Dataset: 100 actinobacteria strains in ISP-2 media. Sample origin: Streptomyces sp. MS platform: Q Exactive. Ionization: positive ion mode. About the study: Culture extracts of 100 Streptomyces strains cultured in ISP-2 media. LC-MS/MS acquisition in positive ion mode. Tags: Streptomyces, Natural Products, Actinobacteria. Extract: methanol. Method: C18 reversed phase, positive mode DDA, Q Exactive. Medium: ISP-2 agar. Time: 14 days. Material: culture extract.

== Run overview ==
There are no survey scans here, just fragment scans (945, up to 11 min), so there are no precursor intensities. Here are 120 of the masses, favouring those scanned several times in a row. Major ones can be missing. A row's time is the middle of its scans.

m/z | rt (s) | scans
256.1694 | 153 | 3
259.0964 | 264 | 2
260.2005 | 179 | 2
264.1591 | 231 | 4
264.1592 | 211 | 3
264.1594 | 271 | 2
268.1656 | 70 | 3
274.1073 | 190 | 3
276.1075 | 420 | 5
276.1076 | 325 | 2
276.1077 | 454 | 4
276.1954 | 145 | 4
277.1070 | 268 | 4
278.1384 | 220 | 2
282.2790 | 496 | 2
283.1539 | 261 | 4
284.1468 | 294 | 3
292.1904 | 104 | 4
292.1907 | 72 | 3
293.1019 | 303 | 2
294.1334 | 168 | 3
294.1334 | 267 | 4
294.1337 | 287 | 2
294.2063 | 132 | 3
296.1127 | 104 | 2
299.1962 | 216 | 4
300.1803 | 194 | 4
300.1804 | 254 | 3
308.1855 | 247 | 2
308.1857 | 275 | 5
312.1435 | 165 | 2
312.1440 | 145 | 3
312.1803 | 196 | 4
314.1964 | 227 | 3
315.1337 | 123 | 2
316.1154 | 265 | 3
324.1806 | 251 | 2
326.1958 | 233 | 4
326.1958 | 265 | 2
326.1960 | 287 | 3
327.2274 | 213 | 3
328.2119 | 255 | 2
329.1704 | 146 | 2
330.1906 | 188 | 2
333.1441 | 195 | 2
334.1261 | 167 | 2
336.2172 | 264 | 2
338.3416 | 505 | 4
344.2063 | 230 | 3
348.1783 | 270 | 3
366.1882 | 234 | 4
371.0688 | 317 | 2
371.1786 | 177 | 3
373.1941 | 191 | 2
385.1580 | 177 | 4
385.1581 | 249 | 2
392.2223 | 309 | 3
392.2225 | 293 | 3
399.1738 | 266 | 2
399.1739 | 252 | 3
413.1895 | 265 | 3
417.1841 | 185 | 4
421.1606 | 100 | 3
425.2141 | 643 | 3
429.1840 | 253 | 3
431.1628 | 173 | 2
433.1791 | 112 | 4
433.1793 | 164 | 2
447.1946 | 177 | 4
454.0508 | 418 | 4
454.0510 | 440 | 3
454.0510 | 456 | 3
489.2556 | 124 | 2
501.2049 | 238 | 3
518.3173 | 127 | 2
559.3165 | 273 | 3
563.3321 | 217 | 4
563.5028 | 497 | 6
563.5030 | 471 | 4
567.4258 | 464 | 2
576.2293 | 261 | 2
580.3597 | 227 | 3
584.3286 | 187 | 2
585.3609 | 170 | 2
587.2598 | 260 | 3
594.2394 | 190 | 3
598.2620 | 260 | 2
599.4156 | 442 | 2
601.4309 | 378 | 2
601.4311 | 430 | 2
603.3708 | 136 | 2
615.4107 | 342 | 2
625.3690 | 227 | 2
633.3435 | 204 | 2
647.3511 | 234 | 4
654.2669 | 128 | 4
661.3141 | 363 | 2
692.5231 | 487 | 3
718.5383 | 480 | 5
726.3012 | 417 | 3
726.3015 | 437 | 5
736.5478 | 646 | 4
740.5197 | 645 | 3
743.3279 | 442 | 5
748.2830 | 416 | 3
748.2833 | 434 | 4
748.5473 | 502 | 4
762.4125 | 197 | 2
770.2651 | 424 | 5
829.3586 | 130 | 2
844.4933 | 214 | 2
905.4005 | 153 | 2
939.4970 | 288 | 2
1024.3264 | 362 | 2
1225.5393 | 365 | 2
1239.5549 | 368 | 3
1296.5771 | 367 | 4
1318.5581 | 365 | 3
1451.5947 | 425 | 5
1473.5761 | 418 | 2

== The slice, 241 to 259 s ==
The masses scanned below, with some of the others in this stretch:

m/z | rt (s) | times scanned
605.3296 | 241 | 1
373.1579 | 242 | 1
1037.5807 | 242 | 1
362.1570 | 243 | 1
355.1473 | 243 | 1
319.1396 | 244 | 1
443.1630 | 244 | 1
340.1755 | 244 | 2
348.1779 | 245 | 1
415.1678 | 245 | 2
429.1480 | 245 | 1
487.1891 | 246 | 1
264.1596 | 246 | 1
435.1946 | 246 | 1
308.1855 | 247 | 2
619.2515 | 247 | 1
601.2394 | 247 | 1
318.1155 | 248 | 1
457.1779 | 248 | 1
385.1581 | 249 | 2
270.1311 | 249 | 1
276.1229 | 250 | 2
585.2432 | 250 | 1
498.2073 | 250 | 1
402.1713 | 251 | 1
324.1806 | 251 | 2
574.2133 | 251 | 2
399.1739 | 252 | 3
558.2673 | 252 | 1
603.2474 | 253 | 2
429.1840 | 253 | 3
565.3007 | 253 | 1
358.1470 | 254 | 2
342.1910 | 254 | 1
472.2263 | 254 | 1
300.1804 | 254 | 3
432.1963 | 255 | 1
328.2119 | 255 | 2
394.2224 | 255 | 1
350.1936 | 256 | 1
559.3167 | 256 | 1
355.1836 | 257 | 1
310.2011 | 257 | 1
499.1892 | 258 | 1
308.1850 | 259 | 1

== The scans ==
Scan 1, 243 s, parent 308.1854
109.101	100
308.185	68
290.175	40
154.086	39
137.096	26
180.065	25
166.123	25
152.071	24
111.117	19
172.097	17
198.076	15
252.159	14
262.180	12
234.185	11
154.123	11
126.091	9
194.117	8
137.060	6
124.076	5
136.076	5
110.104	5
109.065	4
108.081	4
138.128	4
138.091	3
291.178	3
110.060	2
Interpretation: The ion is C17H26NO4+.
Peak formulas, by exact mass: 308.185: precursor; 290.175: C17H24NO3+ loss of H2O; 262.180: C16H24NO2+ loss of CH2O2; 252.159: C14H22NO3+ loss of C3H4O; 234.185: C15H24NO+ loss of C2H2O3; 198.076: C9H12NO4+ loss of C8H14; 194.117: C11H16NO2+ loss of C6H10O2; 180.065: C9H10NO3+ loss of C8H16O; 172.097: C8H14NO3+ loss of C9H12O; 166.123: C10H16NO+ loss of C7H10O3; 154.123: C9H16NO+ loss of C8H10O3; 154.086: C8H12NO2+ loss of C9H14O2; 152.071: C8H10NO2+ loss of C9H16O2; 137.096: C9H13O+ loss of C8H13NO3; 137.060: C8H9O2+ loss of C9H17NO2; 136.076: C8H10NO+ loss of C9H16O3; 126.091: C7H12NO+ loss of C10H14O3; 124.076: C7H10NO+ loss of C10H16O3; 111.117: C8H15+ loss of C9H11NO4; 109.101: C8H13+ loss of C9H13NO4; 109.065: C7H9O+ loss of C10H17NO3; 108.081: C7H10N+

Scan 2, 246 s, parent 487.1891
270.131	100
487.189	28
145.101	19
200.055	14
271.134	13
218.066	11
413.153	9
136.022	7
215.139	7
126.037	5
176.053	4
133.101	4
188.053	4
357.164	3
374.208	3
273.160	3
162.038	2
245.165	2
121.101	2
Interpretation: Fragments with one fitting formula: 145.101 C11H13+. Ranked ion formulas (unconfirmed): C25H31N2O6S+ 0.20.

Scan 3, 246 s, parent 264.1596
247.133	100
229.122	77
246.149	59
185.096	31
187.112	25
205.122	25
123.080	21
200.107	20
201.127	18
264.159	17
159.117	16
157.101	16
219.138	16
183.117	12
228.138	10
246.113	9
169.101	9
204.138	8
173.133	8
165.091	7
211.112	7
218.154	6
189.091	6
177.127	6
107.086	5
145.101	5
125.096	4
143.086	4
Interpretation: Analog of Cycloheximide (CC1CC(C)C(=O)C(C(O)CC2CC(=O)NC(=O)C2)C1); mass difference -18.0106, -H2O. That gives C15H22NO3+. Treat the relationship as a lead only.
Peak formulas, by exact mass: 264.159: precursor; 247.133: C15H19O3+ loss of NH3; 246.149: C15H20NO2+ loss of H2O; 229.122: C15H17O2+ loss of H2O + NH3; 228.138: C15H18NO+ loss of 2 H2O; 219.138: C14H19O2+ loss of CH3NO; 218.154: C14H20NO+ loss of CH2O2; 211.112: C15H15O+ loss of 2 H2O + NH3; 205.122: C13H17O2+ loss of C2H5NO; 204.138: C13H18NO+ loss of C2H4O2; 201.127: C14H17O+ loss of CH5NO2; 189.091: C12H13O2+ loss of C3H9NO; 187.112: C13H15O+ loss of C2H7NO2; 185.096: C13H13O+; 183.117: C14H15+; 177.127: C12H17O+ loss of C3H5NO2; 173.133: C13H17+ loss of C2H5NO3; 169.101: C13H13+; 165.091: C10H13O2+ loss of C5H9NO; 159.117: C12H15+ loss of C3H7NO3; 157.101: C12H13+ loss of C3H9NO3; 145.101: C11H13+ loss of C4H9NO3; 143.086: C11H11+ loss of C4H11NO3; 125.096: C8H13O+ loss of C7H9NO2; 123.080: C8H11O+ loss of C7H11NO2; 107.086: C8H11+ loss of C7H11NO3

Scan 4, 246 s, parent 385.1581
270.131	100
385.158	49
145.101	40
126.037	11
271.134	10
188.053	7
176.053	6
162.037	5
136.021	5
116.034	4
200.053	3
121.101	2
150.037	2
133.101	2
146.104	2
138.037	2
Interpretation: Ion formula probably C21H25N2O3S+.
Peak formulas, by exact mass: 385.158: precursor; 270.131: C17H20NS+ loss of C4H5NO3; 188.053: C11H10NS+ loss of C10H15NO3; 176.053: C10H10NS+; 162.037: C9H8NS+; 145.101: C11H13+; 136.021: C7H6NS+; 126.037: C6H8NS+

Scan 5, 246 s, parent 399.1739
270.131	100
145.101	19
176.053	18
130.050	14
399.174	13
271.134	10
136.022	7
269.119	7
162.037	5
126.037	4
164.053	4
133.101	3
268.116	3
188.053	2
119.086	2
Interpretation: Mass differences fit C5H7NO3 to 270.131. Ranked ion formulas (unconfirmed): C22H27N2O3S+ 0.63. Top candidate: [M+H]+ of C22H26N2O3S. Assuming C22H27N2O3S+: assigned product ions: 270.131 C17H20NS+, 176.053 C10H10NS+, 164.053 C9H10NS+, 162.037 C9H8NS+, 145.101 C11H13+, 136.022 C7H6NS+, 130.050 C5H8NO3+, 126.037 C6H8NS+.

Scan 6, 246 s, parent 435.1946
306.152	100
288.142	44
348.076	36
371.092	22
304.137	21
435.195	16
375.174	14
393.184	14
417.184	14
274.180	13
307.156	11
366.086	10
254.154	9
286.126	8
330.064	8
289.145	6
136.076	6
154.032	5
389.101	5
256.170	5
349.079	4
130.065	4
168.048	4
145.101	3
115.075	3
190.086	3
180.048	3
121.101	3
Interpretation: Ion formula probably C22H31N2O5S+.
Peak formulas, by exact mass: 435.195: precursor; 417.184: C22H29N2O4S+ loss of H2O; 393.184: C20H29N2O4S+ loss of C2H2O; 375.174: C20H27N2O3S+ loss of C2H4O2; 306.152: C17H24NO2S+ loss of C5H7NO3; 304.137: C17H22NO2S+ loss of C5H9NO3; 288.142: C17H22NOS+ loss of C5H9NO4; 286.126: C17H20NOS+ loss of C5H11NO4; 274.180: C17H24NO2+ loss of C5H7NO3S; 256.170: C17H22NO+ loss of C5H9NO4S; 254.154: C17H20NO+ loss of C5H11NO4S; 154.032: C7H8NOS+; 136.076: C8H10NO+; 130.065: C9H8N+

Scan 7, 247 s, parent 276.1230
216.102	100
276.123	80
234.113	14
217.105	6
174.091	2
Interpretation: The ion is C15H18NO4+.
Peak formulas, by exact mass: 276.123: precursor; 234.113: C13H16NO3+ loss of C2H2O; 216.102: C13H14NO2+ loss of C2H4O2

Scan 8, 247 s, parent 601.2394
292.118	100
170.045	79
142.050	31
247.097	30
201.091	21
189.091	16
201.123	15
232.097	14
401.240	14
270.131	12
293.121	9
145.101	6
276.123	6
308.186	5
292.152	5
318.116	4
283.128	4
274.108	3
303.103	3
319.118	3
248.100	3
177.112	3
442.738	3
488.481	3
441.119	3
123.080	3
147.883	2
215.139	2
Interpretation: Fragments with one fitting formula: 145.101 C11H13+, 142.050 C6H8NO3+. Ranked ion formulas (unconfirmed): C30H37N2O11+ 0.12.

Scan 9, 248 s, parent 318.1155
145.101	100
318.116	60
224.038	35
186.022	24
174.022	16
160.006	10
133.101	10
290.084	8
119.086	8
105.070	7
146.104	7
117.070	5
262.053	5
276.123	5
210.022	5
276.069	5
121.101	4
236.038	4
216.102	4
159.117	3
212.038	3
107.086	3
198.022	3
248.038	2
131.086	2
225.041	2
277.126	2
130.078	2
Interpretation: Ion formula probably C17H20NO3S+.
Peak formulas, by exact mass: 318.116: precursor; 290.084: C15H16NO3S+ loss of C2H4; 276.069: C14H14NO3S+ loss of C3H6; 262.053: C13H12NO3S+ loss of C4H8; 224.038: C10H10NO3S+ loss of C7H10; 210.022: C9H8NO3S+ loss of C8H12; 186.022: C7H8NO3S+ loss of C10H12; 174.022: C6H8NO3S+ loss of C11H12; 160.006: C5H6NO3S+ loss of C12H14; 145.101: C11H13+ loss of C6H7NO3S; 133.101: C10H13+ loss of C7H7NO3S; 121.101: C9H13+ loss of C8H7NO3S; 119.086: C9H11+ loss of C8H9NO3S; 117.070: C9H9+; 105.070: C8H9+

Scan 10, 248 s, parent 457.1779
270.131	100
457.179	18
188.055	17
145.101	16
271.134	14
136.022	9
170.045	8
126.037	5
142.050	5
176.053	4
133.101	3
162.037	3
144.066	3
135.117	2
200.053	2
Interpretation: Fragments with one fitting formula: 145.101 C11H13+. Ranked ion formulas (unconfirmed): C24H29N2O5S+ 0.16.

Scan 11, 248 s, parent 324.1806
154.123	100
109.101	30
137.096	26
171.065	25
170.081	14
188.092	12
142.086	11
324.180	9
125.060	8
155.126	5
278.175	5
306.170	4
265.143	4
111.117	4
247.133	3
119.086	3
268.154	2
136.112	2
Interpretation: The ion is C17H26NO5+.
Peak formulas, by exact mass: 324.180: precursor; 306.170: C17H24NO4+ loss of H2O; 278.175: C16H24NO3+ loss of CH2O2; 188.092: C8H14NO4+ loss of C9H12O; 171.065: C8H11O4+ loss of C9H15NO; 170.081: C8H12NO3+ loss of C9H14O2; 154.123: C9H16NO+ loss of C8H10O4; 142.086: C7H12NO2+ loss of C10H14O3; 137.096: C9H13O+ loss of C8H13NO4; 125.060: C7H9O2+ loss of C10H17NO3; 109.101: C8H13+

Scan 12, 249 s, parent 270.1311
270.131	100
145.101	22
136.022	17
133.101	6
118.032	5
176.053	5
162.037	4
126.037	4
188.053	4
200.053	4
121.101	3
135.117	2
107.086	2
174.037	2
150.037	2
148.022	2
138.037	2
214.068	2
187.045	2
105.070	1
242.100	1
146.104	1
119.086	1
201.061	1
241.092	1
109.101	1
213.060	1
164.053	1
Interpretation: Ranked ion formulas (unconfirmed): C17H20NS+ 0.80. Top candidate: [M+H]+ of C17H19NS. Assuming C17H20NS+: assigned ions: 242.100 C15H16NS+, 214.068 C13H12NS+, 200.053 C12H10NS+, 188.053 C11H10NS+, 176.053 C10H10NS+, 174.037 C10H8NS+, 162.037 C9H8NS+, 150.037 C8H8NS+, 148.022 C8H6NS+, 145.101 C11H13+, 138.037 C7H8NS+, 136.022 C7H6NS+, 135.117 C10H15+, 133.101 C10H13+, 126.037 C6H8NS+, 121.101 C9H13+, 119.086 C9H11+, 109.101 C8H13+, 107.086 C8H11+, 105.070 C8H9+.

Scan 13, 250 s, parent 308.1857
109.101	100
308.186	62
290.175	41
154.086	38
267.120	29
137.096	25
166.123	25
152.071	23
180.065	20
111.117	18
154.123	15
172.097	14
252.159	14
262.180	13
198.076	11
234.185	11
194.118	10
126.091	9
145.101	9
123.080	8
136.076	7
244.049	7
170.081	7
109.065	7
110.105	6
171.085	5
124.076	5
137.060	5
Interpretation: The ion is C17H26NO4+.
Ranked candidates for C17H27NO5 [M+H-H2O]+: Alpiniamide C, CCC=C(C)C(O)C(C)C(=O)NCC(=O)C(C)=CC(C)C(=O)O, p=0.11; something else, p=0.89
Peak formulas, by exact mass: 308.186: precursor; 290.175: C17H24NO3+ loss of H2O; 262.180: C16H24NO2+ loss of CH2O2; 252.159: C14H22NO3+ loss of C3H4O; 234.185: C15H24NO+ loss of C2H2O3; 198.076: C9H12NO4+ loss of C8H14; 194.118: C11H16NO2+ loss of C6H10O2; 180.065: C9H10NO3+ loss of C8H16O; 172.097: C8H14NO3+ loss of C9H12O; 170.081: C8H12NO3+ loss of C9H14O; 166.123: C10H16NO+ loss of C7H10O3; 154.123: C9H16NO+ loss of C8H10O3; 154.086: C8H12NO2+ loss of C9H14O2; 152.071: C8H10NO2+ loss of C9H16O2; 145.101: C11H13+ loss of C6H13NO4; 137.096: C9H13O+ loss of C8H13NO3; 137.060: C8H9O2+ loss of C9H17NO2; 136.076: C8H10NO+ loss of C9H16O3; 126.091: C7H12NO+ loss of C10H14O3; 124.076: C7H10NO+ loss of C10H16O3; 123.080: C8H11O+ loss of C9H15NO3; 111.117: C8H15+ loss of C9H11NO4; 109.101: C8H13+ loss of C9H13NO4; 109.065: C7H9O+ loss of C10H17NO3

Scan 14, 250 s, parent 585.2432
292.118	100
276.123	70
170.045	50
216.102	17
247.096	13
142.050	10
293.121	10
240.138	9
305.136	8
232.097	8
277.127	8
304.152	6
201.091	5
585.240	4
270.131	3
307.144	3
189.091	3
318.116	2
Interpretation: Fragments with one fitting formula: 142.050 C6H8NO3+. Ranked ion formulas (unconfirmed): C30H37N2O10+ 0.08.

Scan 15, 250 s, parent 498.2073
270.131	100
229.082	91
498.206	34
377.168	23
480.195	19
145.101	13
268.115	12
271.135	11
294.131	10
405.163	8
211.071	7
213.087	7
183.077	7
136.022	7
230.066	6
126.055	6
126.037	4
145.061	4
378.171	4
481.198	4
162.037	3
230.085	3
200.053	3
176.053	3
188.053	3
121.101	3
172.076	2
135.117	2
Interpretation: Mass differences fit H2O to 480.195. Fragments with one fitting formula: 145.101 C11H13+, 126.055 C6H8NO2+.

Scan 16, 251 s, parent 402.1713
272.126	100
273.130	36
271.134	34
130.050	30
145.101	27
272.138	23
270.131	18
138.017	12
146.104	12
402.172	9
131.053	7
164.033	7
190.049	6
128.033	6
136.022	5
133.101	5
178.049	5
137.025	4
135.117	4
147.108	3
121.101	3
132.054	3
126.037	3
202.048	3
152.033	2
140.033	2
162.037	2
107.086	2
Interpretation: Fragments with one fitting formula: 145.101 C11H13+, 130.050 C5H8NO3+.

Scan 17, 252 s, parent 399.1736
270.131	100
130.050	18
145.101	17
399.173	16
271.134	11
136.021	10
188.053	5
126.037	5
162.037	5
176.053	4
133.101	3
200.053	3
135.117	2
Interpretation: Mass differences fit C5H7NO3 to 270.131. Ranked ion formulas (unconfirmed): C22H27N2O3S+ 0.67. Top candidate: [M+H]+ of C22H26N2O3S. Assuming C22H27N2O3S+: fragments: 270.131 C17H20NS+, 188.053 C11H10NS+, 176.053 C10H10NS+, 162.037 C9H8NS+, 145.101 C11H13+, 136.021 C7H6NS+, 130.050 C5H8NO3+, 126.037 C6H8NS+.

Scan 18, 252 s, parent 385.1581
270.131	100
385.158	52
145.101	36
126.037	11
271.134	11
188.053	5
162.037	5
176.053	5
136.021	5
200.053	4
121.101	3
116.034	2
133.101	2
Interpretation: Ion formula probably C21H25N2O3S+.
Peak formulas, by exact mass: 385.158: precursor; 270.131: C17H20NS+ loss of C4H5NO3; 188.053: C11H10NS+ loss of C10H15NO3; 176.053: C10H10NS+; 162.037: C9H8NS+; 145.101: C11H13+; 136.021: C7H6NS+; 126.037: C6H8NS+

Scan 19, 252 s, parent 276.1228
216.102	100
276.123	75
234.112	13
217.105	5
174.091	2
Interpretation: The ion is C15H18NO4+.
Peak formulas, by exact mass: 276.123: precursor; 234.112: C13H16NO3+ loss of C2H2O; 216.102: C13H14NO2+ loss of C2H4O2

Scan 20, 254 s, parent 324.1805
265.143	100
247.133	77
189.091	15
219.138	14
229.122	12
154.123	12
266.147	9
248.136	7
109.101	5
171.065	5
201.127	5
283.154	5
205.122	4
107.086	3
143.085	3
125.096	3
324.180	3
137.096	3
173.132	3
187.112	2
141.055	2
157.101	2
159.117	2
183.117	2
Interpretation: The ion is C17H26NO5+.
Peak formulas, by exact mass: 324.180: precursor; 283.154: C15H23O5+ loss of C2H3N; 265.143: C15H21O4+ loss of C2H5NO; 247.133: C15H19O3+ loss of C2H7NO2; 229.122: C15H17O2+; 219.138: C14H19O2+ loss of C3H7NO3; 205.122: C13H17O2+ loss of C4H9NO3; 201.127: C14H17O+ loss of C3H9NO4; 189.091: C12H13O2+ loss of C5H13NO3; 171.065: C8H11O4+ loss of C9H15NO; 154.123: C9H16NO+ loss of C8H10O4; 109.101: C8H13+

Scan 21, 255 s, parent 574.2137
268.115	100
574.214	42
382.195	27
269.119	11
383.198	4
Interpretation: Ranked ion formulas (unconfirmed): C26H40NO9S2+ 0.15.

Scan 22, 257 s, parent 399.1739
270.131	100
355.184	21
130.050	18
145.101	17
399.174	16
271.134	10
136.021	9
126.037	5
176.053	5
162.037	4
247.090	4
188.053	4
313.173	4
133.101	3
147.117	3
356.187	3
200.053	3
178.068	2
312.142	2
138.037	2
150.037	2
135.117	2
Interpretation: Mass differences fit CO2 to 355.184, C5H7NO3 to 270.131. Ranked ion formulas (unconfirmed): C22H27N2O3S+ 0.52. Top candidate: [M+H]+ of C22H26N2O3S. Assuming C22H27N2O3S+: fragments: 355.184 C21H27N2OS+, 270.131 C17H20NS+, 247.090 C13H15N2OS+, 188.053 C11H10NS+, 176.053 C10H10NS+, 162.037 C9H8NS+, 145.101 C11H13+, 136.021 C7H6NS+, 130.050 C5H8NO3+, 126.037 C6H8NS+.

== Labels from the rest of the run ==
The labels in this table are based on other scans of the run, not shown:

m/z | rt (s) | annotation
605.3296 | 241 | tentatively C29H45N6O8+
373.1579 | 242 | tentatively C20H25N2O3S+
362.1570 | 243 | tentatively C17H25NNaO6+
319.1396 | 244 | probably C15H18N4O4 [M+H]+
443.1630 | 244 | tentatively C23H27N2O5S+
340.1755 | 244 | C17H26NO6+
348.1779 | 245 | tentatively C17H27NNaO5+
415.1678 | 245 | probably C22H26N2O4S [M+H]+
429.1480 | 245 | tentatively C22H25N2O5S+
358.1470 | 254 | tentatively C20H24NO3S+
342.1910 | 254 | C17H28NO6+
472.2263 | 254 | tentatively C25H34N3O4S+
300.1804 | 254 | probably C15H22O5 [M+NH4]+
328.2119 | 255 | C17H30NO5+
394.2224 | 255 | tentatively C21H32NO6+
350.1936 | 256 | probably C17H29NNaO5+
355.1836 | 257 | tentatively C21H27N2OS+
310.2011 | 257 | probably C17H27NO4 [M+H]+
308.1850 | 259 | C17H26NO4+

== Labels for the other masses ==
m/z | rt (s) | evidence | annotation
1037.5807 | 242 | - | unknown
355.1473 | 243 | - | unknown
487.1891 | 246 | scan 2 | unknown
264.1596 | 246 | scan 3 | C15H22NO3+
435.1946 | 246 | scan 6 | tentatively C22H31N2O5S+
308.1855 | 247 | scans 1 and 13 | C17H26NO4+
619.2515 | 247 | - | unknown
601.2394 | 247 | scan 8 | unknown
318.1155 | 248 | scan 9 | tentatively C17H20NO3S+
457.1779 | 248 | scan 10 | unknown
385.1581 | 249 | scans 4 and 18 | tentatively C21H25N2O3S+
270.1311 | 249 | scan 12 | unknown
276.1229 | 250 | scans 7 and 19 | C15H18NO4+
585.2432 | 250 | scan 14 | unknown
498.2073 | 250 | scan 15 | unknown
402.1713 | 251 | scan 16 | unknown
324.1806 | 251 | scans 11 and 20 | C17H26NO5+
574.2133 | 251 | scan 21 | unknown
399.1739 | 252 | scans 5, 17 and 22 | unknown
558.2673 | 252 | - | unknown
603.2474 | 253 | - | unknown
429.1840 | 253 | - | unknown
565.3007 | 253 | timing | probably [2M+H]+ of the molecule that gives 300.1804 (C15H22O5)
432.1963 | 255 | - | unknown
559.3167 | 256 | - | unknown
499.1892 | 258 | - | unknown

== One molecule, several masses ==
- At 254 s, 2 masses probably come from one molecule, C15H22O5: 300.1804 [M+NH4]+ and 565.3007 [2M+H]+.